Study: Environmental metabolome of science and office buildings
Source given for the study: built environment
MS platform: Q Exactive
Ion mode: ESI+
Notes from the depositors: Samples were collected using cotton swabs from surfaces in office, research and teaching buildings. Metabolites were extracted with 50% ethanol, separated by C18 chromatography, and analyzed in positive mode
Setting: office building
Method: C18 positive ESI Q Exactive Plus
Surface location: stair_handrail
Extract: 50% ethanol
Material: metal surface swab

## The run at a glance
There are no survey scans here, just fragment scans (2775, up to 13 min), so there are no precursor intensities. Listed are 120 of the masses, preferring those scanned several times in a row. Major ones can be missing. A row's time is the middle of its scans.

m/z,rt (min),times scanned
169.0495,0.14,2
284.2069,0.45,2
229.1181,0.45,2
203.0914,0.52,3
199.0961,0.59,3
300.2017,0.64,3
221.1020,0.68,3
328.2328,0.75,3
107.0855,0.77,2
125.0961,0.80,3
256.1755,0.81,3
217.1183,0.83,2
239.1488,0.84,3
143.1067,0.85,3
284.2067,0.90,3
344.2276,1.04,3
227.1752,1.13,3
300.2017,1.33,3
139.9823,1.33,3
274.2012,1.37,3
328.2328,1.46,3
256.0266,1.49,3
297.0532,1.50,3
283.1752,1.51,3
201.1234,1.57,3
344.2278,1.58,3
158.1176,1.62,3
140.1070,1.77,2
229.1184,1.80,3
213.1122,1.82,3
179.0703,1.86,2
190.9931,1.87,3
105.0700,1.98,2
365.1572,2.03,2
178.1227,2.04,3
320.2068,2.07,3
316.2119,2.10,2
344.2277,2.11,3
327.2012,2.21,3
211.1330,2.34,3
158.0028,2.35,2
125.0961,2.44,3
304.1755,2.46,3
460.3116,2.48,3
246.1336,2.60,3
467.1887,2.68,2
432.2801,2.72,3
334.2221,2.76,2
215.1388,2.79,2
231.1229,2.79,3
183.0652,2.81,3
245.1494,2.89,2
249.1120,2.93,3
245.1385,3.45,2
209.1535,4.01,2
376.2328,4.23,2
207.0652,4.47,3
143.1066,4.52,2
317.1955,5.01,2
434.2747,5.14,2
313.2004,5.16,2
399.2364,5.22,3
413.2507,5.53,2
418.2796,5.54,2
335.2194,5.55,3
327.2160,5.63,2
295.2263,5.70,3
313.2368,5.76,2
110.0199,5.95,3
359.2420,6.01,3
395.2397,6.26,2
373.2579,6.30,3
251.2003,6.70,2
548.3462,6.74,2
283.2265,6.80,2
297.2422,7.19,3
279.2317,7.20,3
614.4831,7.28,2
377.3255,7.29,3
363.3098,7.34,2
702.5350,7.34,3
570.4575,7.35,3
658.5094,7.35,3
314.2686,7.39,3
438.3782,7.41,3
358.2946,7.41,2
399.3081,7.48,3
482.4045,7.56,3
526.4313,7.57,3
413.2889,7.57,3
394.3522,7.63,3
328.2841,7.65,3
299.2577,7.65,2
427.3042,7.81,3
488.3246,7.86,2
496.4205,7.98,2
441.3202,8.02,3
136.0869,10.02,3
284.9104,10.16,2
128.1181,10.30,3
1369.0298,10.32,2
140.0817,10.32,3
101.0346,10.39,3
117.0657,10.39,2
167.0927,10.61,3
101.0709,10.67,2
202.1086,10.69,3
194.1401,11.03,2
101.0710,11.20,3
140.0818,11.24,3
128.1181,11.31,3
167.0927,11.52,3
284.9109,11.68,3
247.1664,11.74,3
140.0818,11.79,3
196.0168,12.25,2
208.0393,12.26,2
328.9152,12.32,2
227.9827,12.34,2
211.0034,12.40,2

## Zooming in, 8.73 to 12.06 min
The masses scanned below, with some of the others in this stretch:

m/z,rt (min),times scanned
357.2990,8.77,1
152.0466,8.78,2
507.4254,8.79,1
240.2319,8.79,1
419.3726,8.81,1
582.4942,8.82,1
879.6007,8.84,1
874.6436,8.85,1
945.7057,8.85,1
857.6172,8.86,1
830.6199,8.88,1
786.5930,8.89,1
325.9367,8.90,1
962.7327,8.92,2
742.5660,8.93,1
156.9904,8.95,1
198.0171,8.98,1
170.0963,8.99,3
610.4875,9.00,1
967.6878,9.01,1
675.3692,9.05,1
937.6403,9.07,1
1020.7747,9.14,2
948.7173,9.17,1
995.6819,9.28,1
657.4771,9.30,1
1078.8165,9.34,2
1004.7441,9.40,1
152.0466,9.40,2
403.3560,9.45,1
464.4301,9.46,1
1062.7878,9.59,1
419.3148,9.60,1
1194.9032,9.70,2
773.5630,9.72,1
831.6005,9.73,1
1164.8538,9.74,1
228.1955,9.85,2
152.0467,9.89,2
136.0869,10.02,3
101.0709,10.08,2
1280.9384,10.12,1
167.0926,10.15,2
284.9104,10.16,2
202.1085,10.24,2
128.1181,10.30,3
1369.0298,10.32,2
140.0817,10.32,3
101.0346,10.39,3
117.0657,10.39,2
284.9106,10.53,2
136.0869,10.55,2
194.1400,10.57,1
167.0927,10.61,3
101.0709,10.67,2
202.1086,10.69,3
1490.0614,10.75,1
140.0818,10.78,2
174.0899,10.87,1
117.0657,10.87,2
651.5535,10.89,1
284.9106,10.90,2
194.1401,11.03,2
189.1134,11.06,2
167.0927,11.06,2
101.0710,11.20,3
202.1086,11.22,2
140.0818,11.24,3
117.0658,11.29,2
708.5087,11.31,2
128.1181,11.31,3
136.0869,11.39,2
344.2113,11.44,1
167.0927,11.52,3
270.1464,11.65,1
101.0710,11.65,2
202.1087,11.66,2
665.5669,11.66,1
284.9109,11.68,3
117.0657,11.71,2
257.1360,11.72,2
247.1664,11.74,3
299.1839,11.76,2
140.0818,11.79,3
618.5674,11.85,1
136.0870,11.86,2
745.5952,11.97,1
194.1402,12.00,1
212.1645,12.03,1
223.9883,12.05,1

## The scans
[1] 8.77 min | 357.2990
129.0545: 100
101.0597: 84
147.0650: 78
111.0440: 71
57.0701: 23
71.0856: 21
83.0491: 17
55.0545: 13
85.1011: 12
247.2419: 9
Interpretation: C21H41O4+; most likely C21H40O4 as [M+H]+. No structure assigned. (p = 0.99). Class: Fatty Acyls.
Peak formulas, by exact mass: 247.2419: C18H31+ | 147.0650: C6H11O4+ | 129.0545: C6H9O3+ | 111.0440: C6H7O2+ | 101.0597: C5H9O2+ | 85.1011: C6H13+ | 83.0491: C5H7O+ | 71.0856: C5H11+ | 57.0701: C4H9+ | 55.0545: C4H7+

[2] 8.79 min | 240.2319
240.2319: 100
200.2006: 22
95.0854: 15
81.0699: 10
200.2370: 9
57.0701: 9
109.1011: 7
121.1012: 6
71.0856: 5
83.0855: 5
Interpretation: Ion formula probably C15H30NO+. (p = 0.81).
Peak formulas, by exact mass: 240.2319: C15H30NO+ precursor | 200.2006: C12H26NO+ (C3H4 lost) | 121.1012: C9H13+ | 109.1011: C8H13+ | 95.0854: C7H11+ | 83.0855: C6H11+ | 81.0699: C6H9+ | 71.0856: C5H11+ | 57.0701: C4H9+

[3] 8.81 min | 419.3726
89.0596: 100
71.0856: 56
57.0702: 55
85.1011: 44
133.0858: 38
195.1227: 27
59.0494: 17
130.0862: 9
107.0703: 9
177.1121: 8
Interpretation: C24H51O5+; most likely C24H50O5 as [M+H]+. No structure assigned. (p = 0.98). Class: Organooxygen compounds.
Peak formulas, by exact mass: 195.1227: C8H19O5+ | 107.0703: C4H11O3+ | 85.1011: C6H13+ | 71.0856: C5H11+ | 59.0494: C3H7O+ | 57.0702: C4H9+
Ranked candidates for C24H50O5 [M+H]+: 2-[2-[2-(2-hexadecoxyethoxy)ethoxy]ethoxy]ethanol, CCCCCCCCCCCCCCCCOCCOCCOCCOCCO: 0.49 | none of these: 0.51

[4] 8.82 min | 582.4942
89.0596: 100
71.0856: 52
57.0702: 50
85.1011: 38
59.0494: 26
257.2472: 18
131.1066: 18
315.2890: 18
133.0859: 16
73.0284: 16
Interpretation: C31H68NO8+; most likely C31H64O8 as [M+NH4]+. No structure assigned. (p = 0.98). Class: Organooxygen compounds.
Peak formulas, by exact mass: 315.2890: C19H39O3+ | 257.2472: C16H33O2+ | 131.1066: C7H15O2+ | 85.1011: C6H13+ | 73.0284: C3H5O2+ | 71.0856: C5H11+ | 59.0494: C3H7O+ | 57.0702: C4H9+
Ranked candidates for C31H64O8 [M+NH4]+: CCCCCCCCCCCCOCC(C)OCC(C)OCC(C)OCC(C)OCC(C)OCCOCCO: 0.09 | CCCCCCCCCCCCCOCC(C)OCC(C)OCC(C)OCC(C)OCCOCCOCCO: 0.04 | none of these: 0.87

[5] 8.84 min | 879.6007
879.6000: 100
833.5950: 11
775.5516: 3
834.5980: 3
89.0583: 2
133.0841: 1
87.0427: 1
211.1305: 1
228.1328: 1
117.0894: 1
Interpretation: C44H88NaO15+; most likely C44H88O15 as [M+Na]+. No structure assigned. Another ion of the same compound would help confirm this. (p = 0.82).
Peak formulas, by exact mass: 879.6000: C44H88NaO15+ precursor | 833.5950: C43H86NaO13+ (CH2O2 lost) | 775.5516: C40H80NaO12+ | 211.1305: C10H20NaO3+

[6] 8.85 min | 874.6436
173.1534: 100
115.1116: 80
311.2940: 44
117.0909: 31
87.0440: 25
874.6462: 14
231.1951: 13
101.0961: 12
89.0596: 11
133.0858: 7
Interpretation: Comes out with scan 5, and the two masses fit one molecule, C44H88O15, as [M+Na]+ there and [M+NH4]+ here. So this ion is probably C44H92NO15+.
Peak formulas, by exact mass: 874.6462: C44H92NO15+ precursor | 311.2940: C20H39O2+ | 231.1951: C13H27O3+ | 173.1534: C10H21O2+ | 133.0858: C6H13O3+ | 117.0909: C6H13O2+ | 115.1116: C7H15O+ | 101.0961: C6H13O+ | 89.0596: C4H9O2+ | 87.0440: C4H7O2+
Ranked candidates for C44H88O15 [M+NH4]+: CCCCCCCCCCCCCCCCCC(=O)OCCOCCOCCOCCOCCOCCOCCOCCOCCOCCOCCOCCOCCO (in silico): 0.20 | none of these: 0.80

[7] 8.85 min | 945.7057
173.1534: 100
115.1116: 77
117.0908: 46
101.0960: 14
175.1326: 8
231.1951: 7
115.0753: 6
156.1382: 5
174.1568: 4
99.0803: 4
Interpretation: Small ions: 173.1534 C10H21O2+, 117.0908 C6H13O2+, 115.1116 C7H15O+, 115.0753 C6H11O2+, 101.0960 C6H13O+.

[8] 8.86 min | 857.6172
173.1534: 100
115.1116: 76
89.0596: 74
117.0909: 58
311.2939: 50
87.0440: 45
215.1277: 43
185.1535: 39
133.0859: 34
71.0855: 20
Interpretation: Elutes with scan 5, and the two masses fit one molecule, C44H88O15, as [M+Na]+ there and [M+H]+ here. That would make the ion C44H89O15+.
Peak formulas, by exact mass: 311.2939: C20H39O2+ | 215.1277: C11H19O4+ | 185.1535: C11H21O2+ | 173.1534: C10H21O2+ | 133.0859: C6H13O3+ | 117.0909: C6H13O2+ | 115.1116: C7H15O+ | 89.0596: C4H9O2+ | 87.0440: C4H7O2+ | 71.0855: C5H11+

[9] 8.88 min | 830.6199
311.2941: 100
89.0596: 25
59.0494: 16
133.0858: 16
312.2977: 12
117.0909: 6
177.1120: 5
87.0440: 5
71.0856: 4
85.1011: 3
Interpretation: [M+NH4]+ of C42H84O14; probably CCCCCCCCCCCCCCCCCC(=O)OCCOCCOCCOCCOCCOCCOCCOCCOCCOCCOCCOCCO or a near isomer. (p = 0.72).
Peak formulas, by exact mass: 311.2941: C20H39O2+ | 177.1120: C8H17O4+ | 133.0858: C6H13O3+ | 117.0909: C6H13O2+ | 89.0596: C4H9O2+ | 87.0440: C4H7O2+ | 59.0494: C3H7O+

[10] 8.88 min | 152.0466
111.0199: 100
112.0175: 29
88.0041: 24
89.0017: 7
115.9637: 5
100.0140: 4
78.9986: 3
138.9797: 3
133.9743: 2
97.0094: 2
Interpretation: Candidate ion formulas, none certain: C4H11NO3P+, score 0.12.

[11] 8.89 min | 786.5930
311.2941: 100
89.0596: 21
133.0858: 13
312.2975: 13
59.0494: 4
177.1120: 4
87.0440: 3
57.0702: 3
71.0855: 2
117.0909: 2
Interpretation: [M+NH4]+ of C40H80O13; a weak lead is CCCCCCCCCCCCCCCCCC(=O)OCCOCCOCCOCCOCCOCCOCCOCCOCCOCCOCCO or something close to it. (p = 0.68). Class: Fatty Acyls.
Peak formulas, by exact mass: 311.2941: C20H39O2+ | 177.1120: C8H17O4+ | 133.0858: C6H13O3+ | 89.0596: C4H9O2+ | 59.0494: C3H7O+

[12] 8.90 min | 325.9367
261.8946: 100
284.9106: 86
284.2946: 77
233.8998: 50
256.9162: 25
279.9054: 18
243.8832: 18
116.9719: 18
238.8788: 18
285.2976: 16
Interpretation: Reads as inorganic or metal-containing ion. (p = 0.80)

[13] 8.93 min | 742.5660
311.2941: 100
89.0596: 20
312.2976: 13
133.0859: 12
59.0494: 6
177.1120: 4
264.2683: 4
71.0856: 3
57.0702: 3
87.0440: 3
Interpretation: [M+NH4]+ of C38H76O12; a weak lead is CCCCCCCCCCCCCCCCCC(=O)OCCOCCOCCOCCOCCOCCOCCOCCOCCOCCO or something close to it. (p = 0.67).
Peak formulas, by exact mass: 311.2941: C20H39O2+ | 133.0859: C6H13O3+ | 89.0596: C4H9O2+ | 59.0494: C3H7O+

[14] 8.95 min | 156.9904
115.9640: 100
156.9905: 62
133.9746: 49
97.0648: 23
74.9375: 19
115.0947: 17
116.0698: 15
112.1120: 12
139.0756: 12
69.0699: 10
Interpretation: Reads as inorganic or metal-containing ion. A better scan would help confirm this. (p = 0.78)

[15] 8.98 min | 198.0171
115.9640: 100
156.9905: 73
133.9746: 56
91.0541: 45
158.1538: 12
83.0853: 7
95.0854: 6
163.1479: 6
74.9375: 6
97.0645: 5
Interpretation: Unknown.

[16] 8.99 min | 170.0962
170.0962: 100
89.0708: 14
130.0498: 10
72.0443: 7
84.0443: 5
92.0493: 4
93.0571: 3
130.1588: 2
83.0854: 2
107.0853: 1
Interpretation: The ion is C12H12N+.

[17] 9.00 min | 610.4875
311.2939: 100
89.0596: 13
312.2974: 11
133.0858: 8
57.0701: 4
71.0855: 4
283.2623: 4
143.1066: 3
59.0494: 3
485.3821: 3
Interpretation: [M+NH4]+ of C32H64O9; a weak lead is CCCCCCCCCCCCCCCCCC(=O)OCCOCCOCCOCCOCCOCCOCCO or something close to it. (p = 0.68).
Peak formulas, by exact mass: 311.2939: C20H39O2+ | 71.0855: C5H11+ | 57.0701: C4H9+

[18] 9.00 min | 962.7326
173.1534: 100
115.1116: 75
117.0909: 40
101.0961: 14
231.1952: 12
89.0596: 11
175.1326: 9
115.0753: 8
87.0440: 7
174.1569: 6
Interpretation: Ion formula probably C49H104NO16+. (p = 0.50).
Peak formulas, by exact mass: 231.1952: C13H27O3+ | 175.1326: C9H19O3+ | 173.1534: C10H21O2+ | 117.0909: C6H13O2+ | 115.1116: C7H15O+ | 115.0753: C6H11O2+ | 101.0961: C6H13O+ | 89.0596: C4H9O2+ | 87.0440: C4H7O2+
Ranked candidates for C49H100O16 [M+NH4]+: CCCCOCC(C)OCC(C)OCC(C)OCC(C)OCC(C)OCC(C)OCC(C)OCC(C)OCC(C)OCC(C)OCC(C)OCC(C)OCC(C)OCC(C)OCC(C)O (in silico): 0.13 | none of these: 0.87

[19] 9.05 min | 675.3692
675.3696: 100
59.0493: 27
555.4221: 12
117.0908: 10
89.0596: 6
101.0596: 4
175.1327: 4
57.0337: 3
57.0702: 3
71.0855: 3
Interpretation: Ion formula probably C33H51N6O9+. This spectrum alone may not be enough to confirm it. (p = 0.69).
Peak formulas, by exact mass: 675.3696: C33H51N6O9+ precursor | 175.1327: C9H19O3+ | 117.0908: C6H13O2+ | 101.0596: C5H9O2+ | 71.0855: C5H11+ | 59.0493: C3H7O+ | 57.0702: C4H9+ | 57.0337: C3H5O+

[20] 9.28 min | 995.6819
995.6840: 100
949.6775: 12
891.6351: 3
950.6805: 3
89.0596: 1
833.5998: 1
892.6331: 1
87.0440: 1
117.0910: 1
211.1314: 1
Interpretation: Precursor loses CH2O2 to 949.6775. Small ions: 89.0596 C4H9O2+.

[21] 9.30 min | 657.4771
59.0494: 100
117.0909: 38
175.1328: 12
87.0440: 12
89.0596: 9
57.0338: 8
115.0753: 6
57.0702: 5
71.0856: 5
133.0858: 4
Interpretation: PPG (11), CC(O)COC(C)COC(C)COC(C)COC(C)COC(C)COC(C)COC(C)COC(C)COC(C)COC(C)CO or a close isomer (C33H68O12, [M+H]+). (p = 0.93). Class: Organooxygen compounds.
Peak formulas, by exact mass: 175.1328: C9H19O3+ | 133.0858: C6H13O3+ | 117.0909: C6H13O2+ | 115.0753: C6H11O2+ | 89.0596: C4H9O2+ | 87.0440: C4H7O2+ | 71.0856: C5H11+ | 59.0494: C3H7O+ | 57.0702: C4H9+ | 57.0338: C3H5O+
Ranked candidates for C33H68O12 [M+H]+: PPG (11), CC(O)COC(C)COC(C)COC(C)COC(C)COC(C)COC(C)COC(C)COC(C)COC(C)COC(C)CO: 0.45 | none of these: 0.55

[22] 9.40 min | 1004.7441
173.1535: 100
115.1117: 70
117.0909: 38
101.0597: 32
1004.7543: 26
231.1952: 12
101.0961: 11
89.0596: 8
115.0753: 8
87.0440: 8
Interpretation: Small ions: 173.1535 C10H21O2+, 117.0909 C6H13O2+, 115.1117 C7H15O+, 115.0753 C6H11O2+, 101.0961 C6H13O+, 101.0597 C5H9O2+, 89.0596 C4H9O2+, 87.0440 C4H7O2+.

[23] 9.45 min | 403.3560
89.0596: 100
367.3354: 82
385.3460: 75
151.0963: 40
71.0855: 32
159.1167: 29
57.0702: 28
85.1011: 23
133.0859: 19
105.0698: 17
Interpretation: C27H47O2+; most likely C27H46O2 as [M+H]+. No structure assigned. (p = 0.95). Class: Steroids and steroid derivatives.
Peak formulas, by exact mass: 385.3460: C27H45O+ (H2O lost) | 367.3354: C27H43+ (2 H2O lost) | 159.1167: C12H15+ | 105.0698: C8H9+ | 85.1011: C6H13+ | 71.0855: C5H11+ | 57.0702: C4H9+
Ranked candidates for C27H46O2 [M+H]+: 4beta-hydroxy-cholesterol (LMST01010014), CC(C)CCCC(C)C1CCC2C3CC=C4C(O)C(O)CCC4(C)C3CCC12C: 0.09 | 7alpha-Hydroxycholesterol, CC(C)CCCC(C)C1CCC2C3C(O)C=C4CC(O)CCC4(C)C3CCC12C: 0.05 | CC(C)CCCC(C)C1CCC2C3CC4OC45CC(O)CCC5(C)C3CCC12C: 0.04 | none of these: 0.82

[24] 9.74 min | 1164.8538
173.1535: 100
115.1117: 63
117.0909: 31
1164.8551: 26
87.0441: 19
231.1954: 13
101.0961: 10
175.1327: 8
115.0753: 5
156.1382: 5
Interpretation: Small ions: 173.1535 C10H21O2+, 156.1382 C9H18NO+, 117.0909 C6H13O2+, 115.1117 C7H15O+, 115.0753 C6H11O2+, 101.0961 C6H13O+, 87.0441 C4H7O2+.

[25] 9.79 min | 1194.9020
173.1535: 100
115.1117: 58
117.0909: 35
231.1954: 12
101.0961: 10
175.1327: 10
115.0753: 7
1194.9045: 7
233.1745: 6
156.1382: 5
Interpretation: Small ions: 173.1535 C10H21O2+, 156.1382 C9H18NO+, 117.0909 C6H13O2+, 115.1117 C7H15O+, 115.0753 C6H11O2+, 101.0961 C6H13O+.

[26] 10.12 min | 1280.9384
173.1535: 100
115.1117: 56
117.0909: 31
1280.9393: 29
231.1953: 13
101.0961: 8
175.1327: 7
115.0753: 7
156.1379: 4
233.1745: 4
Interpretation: Small ions: 173.1535 C10H21O2+, 117.0909 C6H13O2+, 115.1117 C7H15O+, 115.0753 C6H11O2+, 101.0961 C6H13O+.

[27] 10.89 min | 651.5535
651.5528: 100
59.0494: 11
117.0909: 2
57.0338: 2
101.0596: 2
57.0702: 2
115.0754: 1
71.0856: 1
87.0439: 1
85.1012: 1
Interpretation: Small ions: 117.0909 C6H13O2+, 115.0754 C6H11O2+, 101.0596 C5H9O2+, 87.0439 C4H7O2+, 85.1012 C6H13+, 71.0856 C5H11+, 59.0494 C3H7O+, 57.0702 C4H9+, 57.0338 C3H5O+. Candidate ion formulas, none certain: C40H75O6+, score 0.44.

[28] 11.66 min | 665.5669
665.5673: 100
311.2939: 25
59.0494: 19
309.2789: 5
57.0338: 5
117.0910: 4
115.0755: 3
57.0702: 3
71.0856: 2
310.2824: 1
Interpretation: Small ions: 117.0910 C6H13O2+, 115.0755 C6H11O2+, 71.0856 C5H11+, 59.0494 C3H7O+, 57.0702 C4H9+, 57.0338 C3H5O+. Candidate ion formulas, none certain: C36H77N2O8+, score 0.25.

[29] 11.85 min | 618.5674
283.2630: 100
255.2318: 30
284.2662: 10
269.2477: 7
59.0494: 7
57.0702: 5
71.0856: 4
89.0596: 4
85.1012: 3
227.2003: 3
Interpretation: C36H76NO6+; most likely C36H72O6 as [M+NH4]+. No structure assigned. (p = 0.78). Class: Fatty Acyls.
Peak formulas, by exact mass: 283.2630: C18H35O2+ | 269.2477: C17H33O2+ | 255.2318: C16H31O2+ | 59.0494: C3H7O+ | 57.0702: C4H9+
Ranked candidates for C36H72O6 [M+NH4]+: 2-[2-[2-(2-dodecoxyethoxy)ethoxy]ethoxy]ethyl hexadecanoate, CCCCCCCCCCCCCCCC(=O)OCCOCCOCCOCCOCCCCCCCCCCCC: 0.26 | CCCCCCCCCCCCCCCCCCCCCCCCCCCC(=O)OCCOCCOCCOCCO (in silico): 0.09 | none of these: 0.65

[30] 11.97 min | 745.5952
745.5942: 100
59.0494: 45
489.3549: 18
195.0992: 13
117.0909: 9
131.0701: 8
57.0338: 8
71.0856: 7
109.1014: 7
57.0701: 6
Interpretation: Small ions: 131.0701 C6H11O3+, 117.0909 C6H13O2+, 109.1014 C8H13+, 71.0856 C5H11+, 59.0494 C3H7O+, 57.0701 C4H9+, 57.0338 C3H5O+. Candidate ion formulas, none certain: C44H82NaO7+, score 0.21.

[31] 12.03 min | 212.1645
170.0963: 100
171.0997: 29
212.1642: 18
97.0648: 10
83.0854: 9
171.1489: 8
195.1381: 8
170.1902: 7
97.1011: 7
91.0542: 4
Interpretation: Ion formula probably C12H22NO2+. Some main peaks are unassigned, so the spectrum may be mixed.

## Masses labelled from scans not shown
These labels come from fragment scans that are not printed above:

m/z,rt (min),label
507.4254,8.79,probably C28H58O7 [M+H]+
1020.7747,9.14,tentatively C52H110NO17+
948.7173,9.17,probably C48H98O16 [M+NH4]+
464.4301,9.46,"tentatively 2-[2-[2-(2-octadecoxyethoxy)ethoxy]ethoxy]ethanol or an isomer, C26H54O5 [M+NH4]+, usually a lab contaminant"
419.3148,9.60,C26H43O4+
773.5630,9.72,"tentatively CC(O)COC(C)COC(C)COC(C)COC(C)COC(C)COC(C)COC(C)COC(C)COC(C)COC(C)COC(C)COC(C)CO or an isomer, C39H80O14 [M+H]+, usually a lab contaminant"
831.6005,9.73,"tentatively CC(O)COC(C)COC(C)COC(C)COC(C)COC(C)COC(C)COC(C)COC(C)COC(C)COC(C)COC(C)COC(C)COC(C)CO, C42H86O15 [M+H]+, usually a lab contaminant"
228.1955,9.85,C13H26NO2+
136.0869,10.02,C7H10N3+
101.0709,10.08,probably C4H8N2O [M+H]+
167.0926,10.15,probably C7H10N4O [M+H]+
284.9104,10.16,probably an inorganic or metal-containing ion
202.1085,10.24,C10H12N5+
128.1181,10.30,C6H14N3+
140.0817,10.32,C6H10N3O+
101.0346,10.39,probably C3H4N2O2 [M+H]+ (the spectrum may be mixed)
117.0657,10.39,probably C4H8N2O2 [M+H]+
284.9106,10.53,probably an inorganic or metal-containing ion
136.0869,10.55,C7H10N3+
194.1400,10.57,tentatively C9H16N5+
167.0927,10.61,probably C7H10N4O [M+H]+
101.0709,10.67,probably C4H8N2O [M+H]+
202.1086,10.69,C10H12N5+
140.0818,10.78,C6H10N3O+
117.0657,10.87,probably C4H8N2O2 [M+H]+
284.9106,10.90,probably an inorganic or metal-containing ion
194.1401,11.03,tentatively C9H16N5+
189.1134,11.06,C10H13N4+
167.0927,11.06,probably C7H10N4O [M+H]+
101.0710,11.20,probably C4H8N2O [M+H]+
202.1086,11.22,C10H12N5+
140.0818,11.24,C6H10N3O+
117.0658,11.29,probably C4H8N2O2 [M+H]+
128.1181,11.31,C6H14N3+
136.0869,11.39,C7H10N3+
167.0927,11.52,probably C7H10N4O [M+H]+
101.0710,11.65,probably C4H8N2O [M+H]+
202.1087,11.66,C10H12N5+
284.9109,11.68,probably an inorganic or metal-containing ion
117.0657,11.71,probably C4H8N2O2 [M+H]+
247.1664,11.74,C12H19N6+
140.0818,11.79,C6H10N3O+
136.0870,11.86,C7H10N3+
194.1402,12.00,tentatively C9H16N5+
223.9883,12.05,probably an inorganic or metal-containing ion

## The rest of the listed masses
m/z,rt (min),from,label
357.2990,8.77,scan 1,probably C21H40O4 [M+H]+
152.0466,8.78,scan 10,no label
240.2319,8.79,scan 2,tentatively C15H30NO+
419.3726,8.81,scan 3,probably C24H50O5 [M+H]+
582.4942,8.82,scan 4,probably C31H64O8 [M+NH4]+
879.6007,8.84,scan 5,probably C44H88O15 [M+Na]+
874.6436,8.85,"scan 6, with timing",probably [M+NH4]+ of the molecule that gives 879.6007 (C44H88O15)
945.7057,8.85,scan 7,no label
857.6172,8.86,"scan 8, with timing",probably [M+H]+ of the molecule that gives 879.6007 (C44H88O15)
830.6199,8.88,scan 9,"likely CCCCCCCCCCCCCCCCCC(=O)OCCOCCOCCOCCOCCOCCOCCOCCOCCOCCOCCOCCO or an isomer, C42H84O14 [M+NH4]+, usually a lab contaminant"
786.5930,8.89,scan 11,"tentatively CCCCCCCCCCCCCCCCCC(=O)OCCOCCOCCOCCOCCOCCOCCOCCOCCOCCOCCO or an isomer, C40H80O13 [M+NH4]+, usually a lab contaminant"
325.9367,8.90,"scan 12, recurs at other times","probably an inorganic or metal-containing ion (perhaps background, or a peak's tail)"
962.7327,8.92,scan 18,tentatively C49H104NO16+
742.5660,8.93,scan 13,"tentatively CCCCCCCCCCCCCCCCCC(=O)OCCOCCOCCOCCOCCOCCOCCOCCOCCOCCO or an isomer, C38H76O12 [M+NH4]+, usually a lab contaminant"
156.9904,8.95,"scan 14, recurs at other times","probably an inorganic or metal-containing ion (perhaps background, or a peak's tail)"
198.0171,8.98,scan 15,no label
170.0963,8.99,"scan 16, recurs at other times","probably C12H12N+ (perhaps background, or a peak's tail)"
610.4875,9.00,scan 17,"tentatively CCCCCCCCCCCCCCCCCC(=O)OCCOCCOCCOCCOCCOCCOCCO or an isomer, C32H64O9 [M+NH4]+, usually a lab contaminant"
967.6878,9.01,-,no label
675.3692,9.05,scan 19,tentatively C33H51N6O9+
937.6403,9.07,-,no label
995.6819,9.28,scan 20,no label
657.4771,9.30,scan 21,"PPG (11) or an isomer, C33H68O12 [M+H]+, usually a lab contaminant"
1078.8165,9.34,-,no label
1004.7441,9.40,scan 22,no label
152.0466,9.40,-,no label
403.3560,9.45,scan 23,probably C27H46O2 [M+H]+
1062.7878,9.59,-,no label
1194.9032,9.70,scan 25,no label
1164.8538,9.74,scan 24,no label
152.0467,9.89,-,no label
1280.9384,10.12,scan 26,no label
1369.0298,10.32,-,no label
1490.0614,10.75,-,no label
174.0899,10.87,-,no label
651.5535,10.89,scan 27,no label
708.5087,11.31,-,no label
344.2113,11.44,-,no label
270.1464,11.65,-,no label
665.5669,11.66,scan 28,no label
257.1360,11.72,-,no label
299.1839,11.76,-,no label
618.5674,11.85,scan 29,probably C36H72O6 [M+NH4]+
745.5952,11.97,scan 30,no label
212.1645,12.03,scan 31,tentatively C12H22NO2+ (the spectrum may be mixed)

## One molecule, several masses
- At 8.84 min, 3 masses probably come from one molecule, C44H88O15: 879.6007 [M+Na]+, 857.6172 [M+H]+ and 874.6436 [M+NH4]+.